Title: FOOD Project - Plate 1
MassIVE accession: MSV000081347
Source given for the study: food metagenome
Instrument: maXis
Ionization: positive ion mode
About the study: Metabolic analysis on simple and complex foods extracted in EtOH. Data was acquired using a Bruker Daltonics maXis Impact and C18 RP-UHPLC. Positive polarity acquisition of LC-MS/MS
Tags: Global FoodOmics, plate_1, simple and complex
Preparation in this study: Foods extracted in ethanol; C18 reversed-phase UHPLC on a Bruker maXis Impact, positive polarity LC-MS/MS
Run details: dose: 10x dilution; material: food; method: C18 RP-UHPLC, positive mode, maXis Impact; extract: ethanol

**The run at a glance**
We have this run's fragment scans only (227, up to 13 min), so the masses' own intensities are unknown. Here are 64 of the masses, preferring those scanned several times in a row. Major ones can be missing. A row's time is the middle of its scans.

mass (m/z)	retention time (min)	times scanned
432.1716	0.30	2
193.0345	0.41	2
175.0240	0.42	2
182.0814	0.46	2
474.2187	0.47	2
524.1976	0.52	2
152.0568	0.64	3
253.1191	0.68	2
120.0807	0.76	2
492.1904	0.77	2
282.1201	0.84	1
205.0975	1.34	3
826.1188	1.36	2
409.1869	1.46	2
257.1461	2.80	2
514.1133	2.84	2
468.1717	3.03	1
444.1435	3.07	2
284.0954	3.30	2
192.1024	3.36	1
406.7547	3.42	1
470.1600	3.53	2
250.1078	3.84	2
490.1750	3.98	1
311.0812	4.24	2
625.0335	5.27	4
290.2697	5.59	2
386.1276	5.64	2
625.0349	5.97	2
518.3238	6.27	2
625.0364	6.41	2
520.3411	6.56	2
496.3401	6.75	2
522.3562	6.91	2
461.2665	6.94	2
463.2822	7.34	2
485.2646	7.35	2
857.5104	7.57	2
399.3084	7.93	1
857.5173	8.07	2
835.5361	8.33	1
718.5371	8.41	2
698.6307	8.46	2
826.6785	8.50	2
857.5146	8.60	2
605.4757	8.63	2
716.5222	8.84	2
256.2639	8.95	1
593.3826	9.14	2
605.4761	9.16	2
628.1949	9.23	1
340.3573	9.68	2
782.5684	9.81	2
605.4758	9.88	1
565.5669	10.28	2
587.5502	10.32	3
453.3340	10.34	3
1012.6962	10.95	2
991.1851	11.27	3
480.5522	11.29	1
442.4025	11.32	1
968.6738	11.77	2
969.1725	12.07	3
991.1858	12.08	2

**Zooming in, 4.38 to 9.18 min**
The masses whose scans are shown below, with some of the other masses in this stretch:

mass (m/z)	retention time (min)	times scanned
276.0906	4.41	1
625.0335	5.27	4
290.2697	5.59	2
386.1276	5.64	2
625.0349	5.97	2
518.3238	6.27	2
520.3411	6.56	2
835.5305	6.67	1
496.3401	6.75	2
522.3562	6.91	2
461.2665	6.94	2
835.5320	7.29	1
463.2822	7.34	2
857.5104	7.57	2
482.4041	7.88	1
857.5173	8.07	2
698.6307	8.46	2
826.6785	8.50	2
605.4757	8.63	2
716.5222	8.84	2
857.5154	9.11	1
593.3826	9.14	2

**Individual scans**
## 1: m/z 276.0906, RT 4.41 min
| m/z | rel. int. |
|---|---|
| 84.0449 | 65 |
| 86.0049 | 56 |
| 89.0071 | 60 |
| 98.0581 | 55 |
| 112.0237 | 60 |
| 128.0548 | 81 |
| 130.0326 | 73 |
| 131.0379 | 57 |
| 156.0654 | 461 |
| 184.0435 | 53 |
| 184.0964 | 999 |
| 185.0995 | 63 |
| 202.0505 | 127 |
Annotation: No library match. Ranked ion formulas (unconfirmed): C11H18NO5S+, score 0.42. By mass alone: 156.0654 C7H10NO3+, 84.0449 C4H6NO+.

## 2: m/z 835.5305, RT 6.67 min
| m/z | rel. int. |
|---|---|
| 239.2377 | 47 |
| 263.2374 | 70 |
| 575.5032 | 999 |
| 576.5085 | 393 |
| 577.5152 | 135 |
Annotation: Tentatively the lipid PI 34:2 (C43H79O13P, [M+H]+). (p = 0.63).
Peak assignments: m/z 575.5032 C37H67O4+; m/z 263.2374 C18H31O+; m/z 239.2377 C16H31O+

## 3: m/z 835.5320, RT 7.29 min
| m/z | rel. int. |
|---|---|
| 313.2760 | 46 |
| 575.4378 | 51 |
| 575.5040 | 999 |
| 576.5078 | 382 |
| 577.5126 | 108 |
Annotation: Tentatively the lipid PI 34:2 (C43H79O13P, [M+H]+). (p = 0.63).
Peak assignments: m/z 575.5040 C37H67O4+

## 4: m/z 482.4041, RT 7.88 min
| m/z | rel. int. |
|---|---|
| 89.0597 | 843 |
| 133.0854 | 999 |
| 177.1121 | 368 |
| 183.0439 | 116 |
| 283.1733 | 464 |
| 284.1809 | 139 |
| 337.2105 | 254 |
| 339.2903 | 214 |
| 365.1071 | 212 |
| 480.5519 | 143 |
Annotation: C25H56NO7+; most likely C25H52O7 as [M+NH4]+. No structure assigned. A better scan would help confirm this. (p = 0.76).
Candidates for C25H52O7 [M+NH4]+, with the chance of each: 0.22 CCCCCCCCCCCCCOCCOCCOCCOCCOCCOCCO; 0.06 CCCCCCCCCCCC(C)OCCOCCOCCOCCOCCOCCO (in silico); 0.72 not listed

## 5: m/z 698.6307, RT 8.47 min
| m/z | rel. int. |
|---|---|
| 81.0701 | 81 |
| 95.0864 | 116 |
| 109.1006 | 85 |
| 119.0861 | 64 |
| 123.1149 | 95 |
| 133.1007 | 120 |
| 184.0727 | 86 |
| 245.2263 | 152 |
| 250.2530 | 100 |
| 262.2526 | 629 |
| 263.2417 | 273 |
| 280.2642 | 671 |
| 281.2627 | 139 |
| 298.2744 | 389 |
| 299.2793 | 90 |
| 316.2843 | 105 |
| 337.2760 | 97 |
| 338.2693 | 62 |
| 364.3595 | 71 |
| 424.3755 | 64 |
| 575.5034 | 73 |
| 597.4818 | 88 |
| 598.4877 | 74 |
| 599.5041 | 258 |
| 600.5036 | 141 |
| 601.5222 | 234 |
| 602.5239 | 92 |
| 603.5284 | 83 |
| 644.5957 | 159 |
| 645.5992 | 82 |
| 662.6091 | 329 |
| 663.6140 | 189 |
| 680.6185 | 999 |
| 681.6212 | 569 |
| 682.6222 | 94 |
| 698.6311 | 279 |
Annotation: C42H84NO6+; most likely C42H83NO6 as [M+H]+. No structure assigned. (p = 0.92).
Peak assignments: m/z 698.6311 C42H84NO6+ precursor; m/z 680.6185 C42H82NO5+ (H2O lost); m/z 662.6091 C42H80NO4+ (2 H2O lost); m/z 644.5957 C42H78NO3+ (3 H2O lost); m/z 338.2693 C20H36NO3+; m/z 316.2843 C18H38NO3+; m/z 298.2744 C18H36NO2+; m/z 280.2642 C18H34NO+; m/z 262.2526 C18H32N+; m/z 250.2530 C17H32N+; m/z 245.2263 C18H29+; m/z 133.1007 C10H13+; m/z 119.0861 C9H11+; m/z 109.1006 C8H13+; m/z 95.0864 C7H11+; m/z 81.0701 C6H9+

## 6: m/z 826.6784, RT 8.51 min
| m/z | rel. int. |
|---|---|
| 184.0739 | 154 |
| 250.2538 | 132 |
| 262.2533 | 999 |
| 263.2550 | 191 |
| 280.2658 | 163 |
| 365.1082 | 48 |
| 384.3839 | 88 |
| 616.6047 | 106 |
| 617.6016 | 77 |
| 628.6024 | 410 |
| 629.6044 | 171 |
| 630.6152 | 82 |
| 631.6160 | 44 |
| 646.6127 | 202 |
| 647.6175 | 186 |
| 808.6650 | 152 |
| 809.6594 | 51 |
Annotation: Tentatively the lipid HexCer 42:2;O3 (C48H91NO9, [M+H]+). (p = 0.66).
Peak assignments: m/z 808.6650 C48H90NO8+ (H2O lost); m/z 646.6127 C42H80NO3+; m/z 631.6160 C46H79+; m/z 628.6024 C42H78NO2+; m/z 617.6016 C45H77+; m/z 616.6047 C41H78NO2+; m/z 384.3839 C24H50NO2+; m/z 262.2533 C18H32N+; m/z 250.2538 C17H32N+

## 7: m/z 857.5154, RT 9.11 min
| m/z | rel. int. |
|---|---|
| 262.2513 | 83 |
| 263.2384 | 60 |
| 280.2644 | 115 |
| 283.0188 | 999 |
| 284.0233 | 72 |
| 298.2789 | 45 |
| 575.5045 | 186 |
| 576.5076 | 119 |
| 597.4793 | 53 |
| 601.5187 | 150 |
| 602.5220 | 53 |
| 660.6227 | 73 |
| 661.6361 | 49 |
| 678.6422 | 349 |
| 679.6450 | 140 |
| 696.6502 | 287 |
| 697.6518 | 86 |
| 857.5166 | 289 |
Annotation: Likely the lipid PI 34:2 (C43H79O13P, [M+Na]+). (p = 0.86).
Peak assignments: m/z 857.5166 C43H79NaO13P+ precursor; m/z 575.5045 C37H67O4+; m/z 283.0188 C6H13NaO9P+

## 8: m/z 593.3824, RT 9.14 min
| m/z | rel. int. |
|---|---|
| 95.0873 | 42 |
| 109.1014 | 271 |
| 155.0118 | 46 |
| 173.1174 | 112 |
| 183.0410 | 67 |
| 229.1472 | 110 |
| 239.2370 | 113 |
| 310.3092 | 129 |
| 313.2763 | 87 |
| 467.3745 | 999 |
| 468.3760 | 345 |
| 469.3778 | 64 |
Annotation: C30H58O9P+; most likely C30H57O9P as [M+H]+. No structure assigned. (p = 0.81).
Peak assignments: m/z 467.3745 C28H51O5+; m/z 239.2370 C16H31O+; m/z 183.0410 C5H12O5P+; m/z 173.1174 C9H17O3+; m/z 109.1014 C8H13+
Candidates for C30H57O9P [M+H]+, with the chance of each: 0.20 CCCCCCCCCCCCCCCC(=O)OCC(COP(=O)(O)OCC)OC(=O)CCCCCCCC=O (in silico); 0.80 not listed

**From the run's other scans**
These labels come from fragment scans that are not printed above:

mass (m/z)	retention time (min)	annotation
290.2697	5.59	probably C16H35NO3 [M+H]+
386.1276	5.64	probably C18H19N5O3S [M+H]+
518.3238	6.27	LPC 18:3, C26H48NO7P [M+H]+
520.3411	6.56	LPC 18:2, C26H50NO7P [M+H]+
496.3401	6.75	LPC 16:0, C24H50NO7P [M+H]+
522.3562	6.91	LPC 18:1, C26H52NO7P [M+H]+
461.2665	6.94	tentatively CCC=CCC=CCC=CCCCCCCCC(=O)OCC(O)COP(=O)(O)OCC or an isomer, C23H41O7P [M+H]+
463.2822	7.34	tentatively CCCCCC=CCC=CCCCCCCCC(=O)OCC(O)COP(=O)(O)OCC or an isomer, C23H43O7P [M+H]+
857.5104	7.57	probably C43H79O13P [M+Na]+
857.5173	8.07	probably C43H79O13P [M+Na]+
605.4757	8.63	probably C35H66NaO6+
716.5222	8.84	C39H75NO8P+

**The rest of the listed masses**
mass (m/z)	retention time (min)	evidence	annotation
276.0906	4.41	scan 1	no label
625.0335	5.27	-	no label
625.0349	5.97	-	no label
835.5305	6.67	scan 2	tentatively PI 34:2, C43H79O13P [M+H]+
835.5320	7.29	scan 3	tentatively PI 34:2, C43H79O13P [M+H]+
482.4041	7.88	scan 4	probably C25H52O7 [M+NH4]+
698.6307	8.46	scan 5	probably C42H83NO6 [M+H]+
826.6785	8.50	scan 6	tentatively HexCer 42:2;O3, C48H91NO9 [M+H]+
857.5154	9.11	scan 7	likely PI 34:2, C43H79O13P [M+Na]+
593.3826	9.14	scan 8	probably C30H57O9P [M+H]+